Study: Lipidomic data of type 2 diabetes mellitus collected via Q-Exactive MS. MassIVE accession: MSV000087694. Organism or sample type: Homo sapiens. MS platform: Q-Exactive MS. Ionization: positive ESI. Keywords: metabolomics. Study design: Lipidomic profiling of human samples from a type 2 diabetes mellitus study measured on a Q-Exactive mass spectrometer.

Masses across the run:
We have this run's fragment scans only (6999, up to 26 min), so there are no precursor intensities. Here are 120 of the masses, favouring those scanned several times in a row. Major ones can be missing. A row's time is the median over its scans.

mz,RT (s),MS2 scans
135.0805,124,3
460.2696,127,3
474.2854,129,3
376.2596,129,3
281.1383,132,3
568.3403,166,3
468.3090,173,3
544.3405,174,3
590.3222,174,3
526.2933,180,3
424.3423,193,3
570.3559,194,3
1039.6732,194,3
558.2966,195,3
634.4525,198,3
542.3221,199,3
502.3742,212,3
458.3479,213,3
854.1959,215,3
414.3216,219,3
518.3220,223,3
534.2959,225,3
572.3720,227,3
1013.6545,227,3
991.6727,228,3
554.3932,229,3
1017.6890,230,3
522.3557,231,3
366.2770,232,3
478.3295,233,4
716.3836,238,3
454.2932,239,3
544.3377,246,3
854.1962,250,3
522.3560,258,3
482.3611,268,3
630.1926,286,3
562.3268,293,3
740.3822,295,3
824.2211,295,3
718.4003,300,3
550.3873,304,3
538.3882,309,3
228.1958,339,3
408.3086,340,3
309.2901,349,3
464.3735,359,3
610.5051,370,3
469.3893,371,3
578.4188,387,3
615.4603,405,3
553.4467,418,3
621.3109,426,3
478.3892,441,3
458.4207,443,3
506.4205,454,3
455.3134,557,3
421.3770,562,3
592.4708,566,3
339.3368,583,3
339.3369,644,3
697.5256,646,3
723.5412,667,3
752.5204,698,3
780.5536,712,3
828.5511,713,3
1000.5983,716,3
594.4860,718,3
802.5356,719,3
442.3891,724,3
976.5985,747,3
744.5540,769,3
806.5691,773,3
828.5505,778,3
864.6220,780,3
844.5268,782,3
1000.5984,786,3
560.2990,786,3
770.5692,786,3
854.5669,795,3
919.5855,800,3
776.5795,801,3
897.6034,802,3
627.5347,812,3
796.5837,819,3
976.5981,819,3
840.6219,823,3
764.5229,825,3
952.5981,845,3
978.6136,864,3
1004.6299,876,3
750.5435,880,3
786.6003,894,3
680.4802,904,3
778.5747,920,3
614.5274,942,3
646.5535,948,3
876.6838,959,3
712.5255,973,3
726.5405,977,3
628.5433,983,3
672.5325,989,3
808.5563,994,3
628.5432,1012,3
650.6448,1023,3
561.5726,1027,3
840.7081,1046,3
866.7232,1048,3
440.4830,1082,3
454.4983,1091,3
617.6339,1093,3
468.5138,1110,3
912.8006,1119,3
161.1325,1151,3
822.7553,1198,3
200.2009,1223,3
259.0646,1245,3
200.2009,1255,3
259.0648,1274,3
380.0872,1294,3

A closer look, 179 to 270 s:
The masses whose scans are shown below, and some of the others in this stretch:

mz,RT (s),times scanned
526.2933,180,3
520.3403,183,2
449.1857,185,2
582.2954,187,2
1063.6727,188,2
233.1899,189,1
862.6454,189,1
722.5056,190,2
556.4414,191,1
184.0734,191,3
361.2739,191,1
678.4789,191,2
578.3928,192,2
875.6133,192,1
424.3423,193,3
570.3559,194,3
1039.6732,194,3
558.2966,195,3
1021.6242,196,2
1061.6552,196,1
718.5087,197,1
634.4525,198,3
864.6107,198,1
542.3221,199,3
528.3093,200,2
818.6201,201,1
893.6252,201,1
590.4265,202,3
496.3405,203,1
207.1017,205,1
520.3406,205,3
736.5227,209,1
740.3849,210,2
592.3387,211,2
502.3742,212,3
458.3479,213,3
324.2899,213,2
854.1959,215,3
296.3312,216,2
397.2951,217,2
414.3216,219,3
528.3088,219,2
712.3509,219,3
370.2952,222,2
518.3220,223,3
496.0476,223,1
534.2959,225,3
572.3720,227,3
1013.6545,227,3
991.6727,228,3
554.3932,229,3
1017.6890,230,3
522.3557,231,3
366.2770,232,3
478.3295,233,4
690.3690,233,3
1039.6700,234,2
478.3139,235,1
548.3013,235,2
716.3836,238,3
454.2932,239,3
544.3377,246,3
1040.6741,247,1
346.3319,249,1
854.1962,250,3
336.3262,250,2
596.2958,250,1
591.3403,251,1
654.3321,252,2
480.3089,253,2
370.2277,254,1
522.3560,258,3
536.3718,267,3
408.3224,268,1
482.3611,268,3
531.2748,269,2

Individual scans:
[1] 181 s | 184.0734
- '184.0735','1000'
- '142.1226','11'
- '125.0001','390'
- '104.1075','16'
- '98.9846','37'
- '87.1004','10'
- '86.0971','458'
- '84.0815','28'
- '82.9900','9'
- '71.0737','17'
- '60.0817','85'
The ion is C5H15NO4P+. (p = 1.00).
Annotated peaks: 60.0817: C3H10N+ | 84.0815: C5H10N+ | 86.0971: C5H12N+ | 98.9846: H4O4P+ | 125.0001: C2H6O4P+ | 184.0735: C5H15NO4P+ precursor

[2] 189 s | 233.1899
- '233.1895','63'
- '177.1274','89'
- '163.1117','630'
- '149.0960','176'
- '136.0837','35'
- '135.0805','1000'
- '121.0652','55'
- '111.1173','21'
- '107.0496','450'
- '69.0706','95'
The ion is C16H25O+. (p = 1.00).
Chance of each structure for C16H24O [M+H]+: 6-ethoxy-1,1,4,4-tetramethyl-2,3-dihydronaphthalene, CCOc1ccc2c(c1)C(C)(C)CCC2(C)C: 0.06 | 3-ethyl-5,5,8,8-tetramethyl-6,7-dihydronaphthalen-2-ol, CCc1cc2c(cc1O)C(C)(C)CCC2(C)C: 0.05 | none of these: 0.89
Annotated peaks: 69.0706: C5H9+ | 107.0496: C7H7O+ | 121.0652: C8H9O+ | 135.0805: C9H11O+ | 149.0960: C10H13O+ | 163.1117: C11H15O+ | 177.1274: C12H17O+ | 233.1895: C16H25O+ precursor

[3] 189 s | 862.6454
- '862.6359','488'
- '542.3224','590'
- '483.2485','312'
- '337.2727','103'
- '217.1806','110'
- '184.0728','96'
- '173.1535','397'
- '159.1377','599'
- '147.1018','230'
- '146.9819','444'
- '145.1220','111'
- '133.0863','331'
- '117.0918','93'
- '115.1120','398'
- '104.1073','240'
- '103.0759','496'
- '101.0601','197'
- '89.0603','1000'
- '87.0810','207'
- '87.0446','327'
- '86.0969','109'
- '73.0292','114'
Low-mass fragments fit 147.1018 C7H15O3+, 133.0863 C6H13O3+, 117.0918 C6H13O2+, 115.1120 C7H15O+, 104.1073 C5H14NO+, 103.0759 C5H11O2+, 101.0601 C5H9O2+, 89.0603 C4H9O2+, 87.0810 C5H11O+, 87.0446 C4H7O2+, 86.0969 C5H12N+, 73.0292 C3H5O2+. Possible markers: 133.0863 (polyethylene glycol unit), 104.1073 (choline), 89.0603 (polyethylene glycol unit).

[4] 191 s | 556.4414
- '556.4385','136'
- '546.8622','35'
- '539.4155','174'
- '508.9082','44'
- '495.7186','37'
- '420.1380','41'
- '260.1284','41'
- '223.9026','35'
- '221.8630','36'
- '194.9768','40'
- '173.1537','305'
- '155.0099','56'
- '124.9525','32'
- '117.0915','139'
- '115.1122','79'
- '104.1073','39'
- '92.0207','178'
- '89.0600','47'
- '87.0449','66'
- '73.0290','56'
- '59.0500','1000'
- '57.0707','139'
Ion C28H62NO9+, likely [M+NH4]+ of C28H58O9; structure open. (p = 0.83). Likely class: Organooxygen compounds.
Chance of each structure for C28H58O9 [M+NH4]+: CCCCOCC(C)OCC(C)OCC(C)OCC(C)OCC(C)OCC(C)OCC(C)OCC(C)O: 0.33 | CCCCOC(C)COC(C)COC(C)COC(C)COC(C)COC(C)COC(C)COC(C)CO: 0.13 | none of these: 0.54
Annotated peaks: 57.0707: C4H9+ | 59.0500: C3H7O+ | 73.0290: C3H5O2+ | 87.0449: C4H7O2+ | 89.0600: C4H9O2+ | 115.1122: C7H15O+ | 117.0915: C6H13O2+ | 173.1537: C10H21O2+ | 539.4155: C28H59O9+ | 556.4385: C28H62NO9+ precursor

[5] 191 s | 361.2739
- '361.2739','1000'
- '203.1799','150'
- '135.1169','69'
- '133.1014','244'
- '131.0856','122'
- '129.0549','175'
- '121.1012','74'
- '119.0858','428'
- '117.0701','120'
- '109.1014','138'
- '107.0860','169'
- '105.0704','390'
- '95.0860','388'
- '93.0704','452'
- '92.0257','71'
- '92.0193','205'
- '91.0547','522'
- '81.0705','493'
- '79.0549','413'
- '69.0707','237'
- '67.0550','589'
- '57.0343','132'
The ion is C23H37O3+. (p = 1.00).
Annotated peaks: 57.0343: C3H5O+ | 67.0550: C5H7+ | 69.0707: C5H9+ | 79.0549: C6H7+ | 81.0705: C6H9+ | 91.0547: C7H7+ | 92.0257: C6H4O+• | 93.0704: C7H9+ | 95.0860: C7H11+ | 105.0704: C8H9+ | 107.0860: C8H11+ | 109.1014: C8H13+ | 117.0701: C9H9+ | 119.0858: C9H11+ | 121.1012: C9H13+ | 129.0549: C6H9O3+ | 131.0856: C10H11+ | 133.1014: C10H13+ | 135.1169: C10H15+ | 203.1799: C15H23+ | 361.2739: C23H37O3+ precursor

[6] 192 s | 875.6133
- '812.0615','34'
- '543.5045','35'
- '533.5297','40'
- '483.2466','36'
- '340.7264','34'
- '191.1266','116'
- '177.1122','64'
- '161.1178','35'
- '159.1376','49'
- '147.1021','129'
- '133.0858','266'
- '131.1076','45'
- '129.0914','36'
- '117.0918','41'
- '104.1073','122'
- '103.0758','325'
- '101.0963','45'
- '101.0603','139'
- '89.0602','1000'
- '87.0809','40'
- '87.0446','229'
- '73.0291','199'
Low-mass fragments fit 147.1021 C7H15O3+, 104.1073 C5H14NO+, 103.0758 C5H11O2+, 101.0603 C5H9O2+, 89.0602 C4H9O2+, 87.0446 C4H7O2+, 73.0291 C3H5O2+. Possible markers: 89.0602 (polyethylene glycol unit).

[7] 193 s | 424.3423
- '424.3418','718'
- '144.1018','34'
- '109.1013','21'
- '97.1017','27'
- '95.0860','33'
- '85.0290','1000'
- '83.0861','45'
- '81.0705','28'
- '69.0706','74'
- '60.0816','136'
The ion is C25H46NO4+. (p = 1.00). Likely class: Fatty Acyls.
Annotated peaks: 60.0816: C3H10N+ | 69.0706: C5H9+ | 83.0861: C6H11+ | 85.0290: C4H5O2+ | 424.3418: C25H46NO4+ precursor

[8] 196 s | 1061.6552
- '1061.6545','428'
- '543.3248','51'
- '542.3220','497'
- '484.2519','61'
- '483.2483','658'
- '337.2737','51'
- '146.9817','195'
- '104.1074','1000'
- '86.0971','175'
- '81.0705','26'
The ion is C52H100N2NaO14P2+. (p = 0.91). Likely class: Glycerophospholipids.
Annotated peaks: 86.0971: C5H12N+ | 104.1074: C5H14NO+ | 146.9817: C2H5NaO4P+ | 337.2737: C19H38NaO3+ | 1061.6545: C52H100N2NaO14P2+ precursor

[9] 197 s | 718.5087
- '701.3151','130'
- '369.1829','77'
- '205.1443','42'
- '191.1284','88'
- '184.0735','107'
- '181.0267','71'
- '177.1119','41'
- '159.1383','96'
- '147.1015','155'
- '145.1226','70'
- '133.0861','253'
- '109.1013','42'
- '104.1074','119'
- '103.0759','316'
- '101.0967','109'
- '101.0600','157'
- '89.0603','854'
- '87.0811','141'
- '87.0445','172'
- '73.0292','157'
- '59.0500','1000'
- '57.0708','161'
Low-mass fragments fit 159.1383 C9H19O2+, 145.1226 C8H17O2+, 133.0861 C6H13O3+, 104.1074 C5H14NO+, 103.0759 C5H11O2+, 101.0967 C6H13O+, 101.0600 C5H9O2+, 89.0603 C4H9O2+, 87.0811 C5H11O+, 87.0445 C4H7O2+. Possible markers: 133.0861 (polyethylene glycol unit), 89.0603 (polyethylene glycol unit).

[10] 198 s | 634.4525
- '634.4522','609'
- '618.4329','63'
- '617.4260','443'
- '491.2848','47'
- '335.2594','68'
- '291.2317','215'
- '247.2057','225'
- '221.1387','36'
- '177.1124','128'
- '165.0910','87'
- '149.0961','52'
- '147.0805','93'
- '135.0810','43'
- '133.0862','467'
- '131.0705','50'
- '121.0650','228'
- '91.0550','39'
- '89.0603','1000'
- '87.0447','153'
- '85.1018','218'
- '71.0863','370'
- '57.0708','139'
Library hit: Nonoxynol-9; C33H60O10; [M+NH4]+; CCCCCCCCCc1ccc(OCCOCCOCCOCCOCCOCCOCCOCCOCCO)cc1. Belongs to Phenol ethers.
Annotated peaks: 57.0708: C4H9+ from *CCCC | 71.0863: C5H11+ from *CCCCC | 85.1018: C6H13+ from *CCCCCC | 87.0447: C4H7O2+ | 89.0603: C4H9O2+ from *CCOCCO | 91.0550: C7H7+ benzyl/tropylium | 121.0650: C8H9O+ | 131.0705: C6H11O3+ | 133.0862: C6H13O3+ from *CCOCCOCCO | 135.0810: C9H11O+ | 147.0805: C10H11O+ | 149.0961: C10H13O+ | 165.0910: C10H13O2+ | 177.1124: C8H17O4+ from *CCOCCOCCOCCO | 221.1387: C10H21O5+ from *CCOCCOCCOCCOCCO | 247.2057: C17H27O+ from *CCOc1ccc(CCCCCCCCC)cc1 | 335.2594: C21H35O3+ from *CCOCCOCCOc1ccc(CCCCCCCCC)cc1 | 634.4522: C33H64NO10+ precursor

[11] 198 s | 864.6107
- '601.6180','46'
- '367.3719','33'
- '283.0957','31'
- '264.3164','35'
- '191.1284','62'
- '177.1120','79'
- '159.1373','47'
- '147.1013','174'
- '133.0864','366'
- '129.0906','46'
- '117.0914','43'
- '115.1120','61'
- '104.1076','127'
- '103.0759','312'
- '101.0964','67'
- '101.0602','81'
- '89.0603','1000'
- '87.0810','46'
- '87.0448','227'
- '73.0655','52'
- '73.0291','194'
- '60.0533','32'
Low-mass fragments fit 133.0864 C6H13O3+, 115.1120 C7H15O+, 104.1076 C5H14NO+, 103.0759 C5H11O2+, 101.0964 C6H13O+, 101.0602 C5H9O2+, 89.0603 C4H9O2+, 87.0448 C4H7O2+, 73.0655 C4H9O+, 73.0291 C3H5O2+. Possible markers: 133.0864 (polyethylene glycol unit), 89.0603 (polyethylene glycol unit).

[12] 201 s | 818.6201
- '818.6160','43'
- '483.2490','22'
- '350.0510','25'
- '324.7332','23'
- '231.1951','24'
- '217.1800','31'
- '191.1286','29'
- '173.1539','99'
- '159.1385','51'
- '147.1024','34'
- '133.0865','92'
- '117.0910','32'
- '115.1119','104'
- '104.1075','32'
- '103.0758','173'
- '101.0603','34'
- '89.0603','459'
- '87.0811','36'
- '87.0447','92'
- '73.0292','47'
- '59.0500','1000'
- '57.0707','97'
Low-mass fragments fit 173.1539 C10H21O2+, 159.1385 C9H19O2+, 133.0865 C6H13O3+, 115.1119 C7H15O+, 103.0758 C5H11O2+, 89.0603 C4H9O2+, 87.0447 C4H7O2+. Possible markers: 89.0603 (polyethylene glycol unit).

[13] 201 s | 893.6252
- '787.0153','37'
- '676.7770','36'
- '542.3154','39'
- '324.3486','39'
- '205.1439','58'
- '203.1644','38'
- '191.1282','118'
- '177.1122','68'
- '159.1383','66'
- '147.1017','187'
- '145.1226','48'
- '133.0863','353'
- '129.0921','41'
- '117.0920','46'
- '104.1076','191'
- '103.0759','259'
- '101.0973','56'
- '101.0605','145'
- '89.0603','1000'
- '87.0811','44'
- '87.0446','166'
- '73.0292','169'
Low-mass fragments fit 159.1383 C9H19O2+, 147.1017 C7H15O3+, 133.0863 C6H13O3+, 104.1076 C5H14NO+, 103.0759 C5H11O2+, 101.0605 C5H9O2+, 89.0603 C4H9O2+, 87.0446 C4H7O2+, 73.0292 C3H5O2+. Possible markers: 133.0863 (polyethylene glycol unit), 104.1076 (choline), 89.0603 (polyethylene glycol unit).

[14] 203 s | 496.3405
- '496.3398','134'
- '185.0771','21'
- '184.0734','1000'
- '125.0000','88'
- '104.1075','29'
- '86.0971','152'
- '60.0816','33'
lysophosphatidylcholine; LPC 16:0; C24H50NO7P; [M+H]+. The spectrum gives chain length, not branching or attachment site.
Annotated peaks: 86.0971: C5H12N+ | 125.0000: C2H6O4P+ | 184.0734: C5H15NO4P+ | 496.3398: C24H51NO7P+ precursor

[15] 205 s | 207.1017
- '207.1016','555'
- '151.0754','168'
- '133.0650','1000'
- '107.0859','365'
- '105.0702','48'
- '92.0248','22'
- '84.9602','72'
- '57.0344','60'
The ion is C12H15O3+. (p = 1.00).
Annotated peaks: 57.0344: C3H5O+ | 105.0702: C8H9+ | 107.0859: C8H11+ | 133.0650: C9H9O+ | 151.0754: C9H11O2+ | 207.1016: C12H15O3+ precursor

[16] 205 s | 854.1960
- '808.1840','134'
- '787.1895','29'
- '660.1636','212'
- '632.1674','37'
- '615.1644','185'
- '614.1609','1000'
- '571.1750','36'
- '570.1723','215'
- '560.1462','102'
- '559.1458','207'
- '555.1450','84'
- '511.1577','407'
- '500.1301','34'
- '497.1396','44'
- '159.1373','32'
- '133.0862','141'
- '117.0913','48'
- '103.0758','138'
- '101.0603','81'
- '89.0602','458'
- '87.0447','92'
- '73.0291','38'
Low-mass fragments fit 133.0862 C6H13O3+, 103.0758 C5H11O2+, 101.0603 C5H9O2+, 89.0602 C4H9O2+, 87.0447 C4H7O2+. Possible markers: 89.0602 (polyethylene glycol unit).

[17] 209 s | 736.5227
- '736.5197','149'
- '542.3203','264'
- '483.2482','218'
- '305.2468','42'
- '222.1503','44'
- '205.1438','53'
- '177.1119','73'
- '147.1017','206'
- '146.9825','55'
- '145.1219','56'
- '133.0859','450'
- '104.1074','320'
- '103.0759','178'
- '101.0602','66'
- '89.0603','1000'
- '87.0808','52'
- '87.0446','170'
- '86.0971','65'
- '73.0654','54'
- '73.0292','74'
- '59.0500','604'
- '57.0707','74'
Low-mass fragments fit 147.1017 C7H15O3+, 133.0859 C6H13O3+, 104.1074 C5H14NO+, 103.0759 C5H11O2+, 101.0602 C5H9O2+, 89.0603 C4H9O2+, 87.0808 C5H11O+, 87.0446 C4H7O2+, 86.0971 C5H12N+, 73.0654 C4H9O+, 73.0292 C3H5O2+. Possible markers: 133.0859 (polyethylene glycol unit), 104.1074 (choline), 89.0603 (polyethylene glycol unit).

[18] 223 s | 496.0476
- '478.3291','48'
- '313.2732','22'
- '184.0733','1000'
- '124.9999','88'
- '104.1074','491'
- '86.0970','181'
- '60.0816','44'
Low-mass fragments fit 104.1074 C5H14NO+, 86.0970 C5H12N+. Possible markers: 104.1074 (choline).

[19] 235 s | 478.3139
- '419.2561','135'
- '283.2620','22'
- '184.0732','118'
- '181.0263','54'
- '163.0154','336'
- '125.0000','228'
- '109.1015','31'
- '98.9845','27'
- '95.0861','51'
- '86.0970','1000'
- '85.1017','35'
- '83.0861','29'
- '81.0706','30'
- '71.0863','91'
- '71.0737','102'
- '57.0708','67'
Low-mass fragments fit 95.0861 C7H11+, 86.0970 C5H12N+, 71.0863 C5H11+.

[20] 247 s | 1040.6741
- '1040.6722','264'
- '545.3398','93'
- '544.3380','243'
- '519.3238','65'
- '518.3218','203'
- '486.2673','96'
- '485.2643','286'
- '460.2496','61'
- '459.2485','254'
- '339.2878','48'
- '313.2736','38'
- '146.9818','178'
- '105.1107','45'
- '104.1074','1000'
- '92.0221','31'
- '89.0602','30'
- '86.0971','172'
Low-mass fragments fit 104.1074 C5H14NO+, 86.0971 C5H12N+. Possible markers: 104.1074 (choline).

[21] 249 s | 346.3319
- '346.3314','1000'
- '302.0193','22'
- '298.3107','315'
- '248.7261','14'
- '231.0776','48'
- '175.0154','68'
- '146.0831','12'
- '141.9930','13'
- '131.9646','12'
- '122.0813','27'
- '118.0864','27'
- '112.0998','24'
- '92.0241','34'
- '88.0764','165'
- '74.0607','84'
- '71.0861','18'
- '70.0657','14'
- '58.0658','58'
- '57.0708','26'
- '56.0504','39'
Tentatively N,N-bis(2-hydroxyethyl)hexadecan-1-amine oxide, CCCCCCCCCCCCCCCC[N+]([O-])(CCO)CCO or a related isomer (C20H43NO3, [M+H]+). (p = 0.58). Likely class: Organonitrogen compounds.
Annotated peaks: 56.0504: C3H6N+ | 57.0708: C4H9+ | 58.0658: C3H8N+ | 70.0657: C4H8N+ | 71.0861: C5H11+ | 74.0607: C3H8NO+ | 88.0764: C4H10NO+ | 118.0864: C5H12NO2+ | 122.0813: C4H12NO3+ | 298.3107: C19H40NO+ | 346.3314: C20H44NO3+ precursor

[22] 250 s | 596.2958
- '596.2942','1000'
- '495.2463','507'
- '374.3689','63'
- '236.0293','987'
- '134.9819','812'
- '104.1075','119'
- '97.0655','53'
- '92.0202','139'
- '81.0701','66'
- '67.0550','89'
Tentative formulas, best first: C28H48NNaO9P+, score 0.35. Low-mass fragments fit 104.1075 C5H14NO+, 97.0655 C6H9O+, 81.0701 C6H9+, 67.0550 C5H7+.

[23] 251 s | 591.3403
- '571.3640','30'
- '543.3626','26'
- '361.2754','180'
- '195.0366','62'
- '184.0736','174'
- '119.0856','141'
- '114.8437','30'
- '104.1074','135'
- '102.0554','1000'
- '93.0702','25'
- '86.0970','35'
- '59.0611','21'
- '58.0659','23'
Low-mass fragments fit 119.0856 C9H11+, 104.1074 C5H14NO+, 102.0554 C4H8NO2+.

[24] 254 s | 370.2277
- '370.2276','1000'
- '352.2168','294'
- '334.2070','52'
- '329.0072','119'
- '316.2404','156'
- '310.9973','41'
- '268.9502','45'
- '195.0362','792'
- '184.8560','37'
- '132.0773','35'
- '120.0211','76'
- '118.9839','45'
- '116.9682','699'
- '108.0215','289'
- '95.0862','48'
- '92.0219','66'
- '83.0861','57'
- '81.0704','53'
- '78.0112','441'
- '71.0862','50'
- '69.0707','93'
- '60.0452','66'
Low-mass fragments fit 95.0862 C7H11+, 83.0861 C6H11+, 81.0704 C6H9+, 71.0862 C5H11+, 69.0707 C5H9+.

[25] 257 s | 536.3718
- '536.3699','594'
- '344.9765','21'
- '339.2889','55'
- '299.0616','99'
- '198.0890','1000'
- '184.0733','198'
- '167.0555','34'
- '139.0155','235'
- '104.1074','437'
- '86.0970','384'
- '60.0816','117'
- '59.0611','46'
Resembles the [M]+ spectrum of LPC 18:1 (m/z 522.3554); the precursor differs by +CH2. That gives C27H55NO7P+. Most simply one more CH2 (methylated form or homolog), position undetermined. The scaffold is a hypothesis.
Annotated peaks: 60.0816: C3H10N+ | 86.0970: C5H12N+ | 104.1074: C5H14NO+ | 139.0155: C3H8O4P+ | 184.0733: C5H15NO4P+ | 198.0890: C6H17NO4P+ | 536.3699: C27H55NO7P+ precursor

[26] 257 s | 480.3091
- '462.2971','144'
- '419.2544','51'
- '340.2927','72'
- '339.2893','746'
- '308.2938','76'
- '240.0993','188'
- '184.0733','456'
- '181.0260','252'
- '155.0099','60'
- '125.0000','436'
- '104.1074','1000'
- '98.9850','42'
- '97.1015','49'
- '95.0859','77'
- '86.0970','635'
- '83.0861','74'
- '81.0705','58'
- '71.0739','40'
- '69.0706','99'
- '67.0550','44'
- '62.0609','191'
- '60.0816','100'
The ion is C23H47NO7P+. (p = 1.00).
Annotated peaks: 60.0816: C3H10N+ | 62.0609: C2H8NO+ | 67.0550: C5H7+ | 69.0706: C5H9+ | 81.0705: C6H9+ | 83.0861: C6H11+ | 86.0970: C5H12N+ | 95.0859: C7H11+ | 97.1015: C7H13+ | 98.9850: H4O4P+ | 104.1074: C5H14NO+ | 125.0000: C2H6O4P+ | 181.0260: C5H10O5P+ | 184.0733: C5H15NO4P+

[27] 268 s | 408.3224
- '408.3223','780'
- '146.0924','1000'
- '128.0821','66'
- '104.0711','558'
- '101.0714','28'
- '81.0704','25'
Ion C23H42N3O3+, likely [M+H]+ of C23H41N3O3; structure open. (p = 0.86).
Chance of each structure for C23H41N3O3 [M+H]+: CCCCCC=CCC=CCCCCCCCC(=O)NC(=N)N(C)CC(=O)OC (in silico): 0.20 | none of these: 0.80
Annotated peaks: 104.0711: C4H10NO2+ | 128.0821: C5H10N3O+ | 146.0924: C5H12N3O2+ | 408.3223: C23H42N3O3+ precursor

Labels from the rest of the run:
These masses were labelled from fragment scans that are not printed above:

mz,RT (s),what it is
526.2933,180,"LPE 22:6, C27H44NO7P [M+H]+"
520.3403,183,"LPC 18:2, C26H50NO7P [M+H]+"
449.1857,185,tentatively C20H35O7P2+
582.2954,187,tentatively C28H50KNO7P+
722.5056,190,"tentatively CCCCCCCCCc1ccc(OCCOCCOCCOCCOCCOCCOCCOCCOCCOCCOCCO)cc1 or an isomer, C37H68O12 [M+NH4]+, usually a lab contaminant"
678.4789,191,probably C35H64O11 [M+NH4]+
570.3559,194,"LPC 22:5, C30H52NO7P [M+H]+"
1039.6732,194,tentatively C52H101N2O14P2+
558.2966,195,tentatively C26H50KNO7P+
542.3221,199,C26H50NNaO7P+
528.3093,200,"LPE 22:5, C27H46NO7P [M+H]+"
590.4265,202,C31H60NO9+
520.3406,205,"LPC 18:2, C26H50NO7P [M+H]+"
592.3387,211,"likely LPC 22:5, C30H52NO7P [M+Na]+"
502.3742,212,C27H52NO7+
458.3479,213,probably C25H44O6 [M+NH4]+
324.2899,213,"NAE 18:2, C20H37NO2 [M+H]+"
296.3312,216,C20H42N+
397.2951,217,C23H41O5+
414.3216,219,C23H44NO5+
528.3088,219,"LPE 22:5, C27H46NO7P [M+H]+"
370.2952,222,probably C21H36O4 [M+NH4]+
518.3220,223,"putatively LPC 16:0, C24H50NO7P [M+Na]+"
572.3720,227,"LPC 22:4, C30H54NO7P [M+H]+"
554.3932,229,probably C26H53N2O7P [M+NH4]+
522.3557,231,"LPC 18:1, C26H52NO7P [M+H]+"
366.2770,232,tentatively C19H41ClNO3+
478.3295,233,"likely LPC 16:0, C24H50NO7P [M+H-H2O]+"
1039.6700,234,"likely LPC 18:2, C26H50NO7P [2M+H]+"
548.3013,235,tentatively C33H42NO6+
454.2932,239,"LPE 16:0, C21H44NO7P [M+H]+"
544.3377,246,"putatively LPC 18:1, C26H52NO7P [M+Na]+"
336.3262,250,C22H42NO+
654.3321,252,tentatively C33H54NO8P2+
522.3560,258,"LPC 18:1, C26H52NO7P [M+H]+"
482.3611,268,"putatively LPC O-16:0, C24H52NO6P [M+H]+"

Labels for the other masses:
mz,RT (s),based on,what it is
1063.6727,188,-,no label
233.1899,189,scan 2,C16H25O+
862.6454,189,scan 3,no label
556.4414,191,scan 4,probably C28H58O9 [M+NH4]+
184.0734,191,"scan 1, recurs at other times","C5H15NO4P+ (perhaps background, or a peak's tail)"
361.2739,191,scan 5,C23H37O3+
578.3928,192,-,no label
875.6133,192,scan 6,no label
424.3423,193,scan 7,C25H46NO4+
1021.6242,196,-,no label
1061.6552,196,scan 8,C52H100N2NaO14P2+
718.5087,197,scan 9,no label
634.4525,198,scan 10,"putatively Nonoxynol-9, C33H60O10 [M+NH4]+, usually a lab contaminant"
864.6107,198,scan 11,no label
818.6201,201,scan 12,no label
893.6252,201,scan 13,no label
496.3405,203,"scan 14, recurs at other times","LPC 16:0, C24H50NO7P [M+H]+ (perhaps background, or a peak's tail)"
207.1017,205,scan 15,C12H15O3+
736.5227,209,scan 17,no label
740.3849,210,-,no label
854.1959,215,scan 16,no label
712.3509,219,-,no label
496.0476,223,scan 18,no label
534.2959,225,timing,probably [M+K]+ of the molecule that gives 518.3220 (putatively LPC 16:0)
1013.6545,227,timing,probably [2M+Na]+ of the molecule that gives 518.3220 (putatively LPC 16:0)
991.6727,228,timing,probably [2M+H]+ of the molecule that gives 478.3295 (likely LPC 16:0)
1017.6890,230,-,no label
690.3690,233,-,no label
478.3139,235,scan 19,no label
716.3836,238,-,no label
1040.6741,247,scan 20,no label
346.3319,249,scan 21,"tentatively N,N-bis(2-hydroxyethyl)hexadecan-1-amine oxide or an isomer, C20H43NO3 [M+H]+, usually a lab contaminant"
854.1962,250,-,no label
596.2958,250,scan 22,no label
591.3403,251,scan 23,no label
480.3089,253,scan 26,C23H47NO7P+
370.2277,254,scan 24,no label
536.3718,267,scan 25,C27H55NO7P+
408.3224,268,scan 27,probably C23H41N3O3 [M+H]+
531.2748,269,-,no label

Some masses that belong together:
- At 223 s, 3 masses probably come from one molecule, putatively LPC 16:0 (C24H50NO7P): 518.3220 [M+Na]+, 534.2959 [M+K]+ and 1013.6545 [2M+Na]+.
- At 233 s, 2 masses probably come from one molecule, likely LPC 16:0 (C24H50NO7P): 478.3295 [M+H-H2O]+ and 991.6727 [2M+H]+.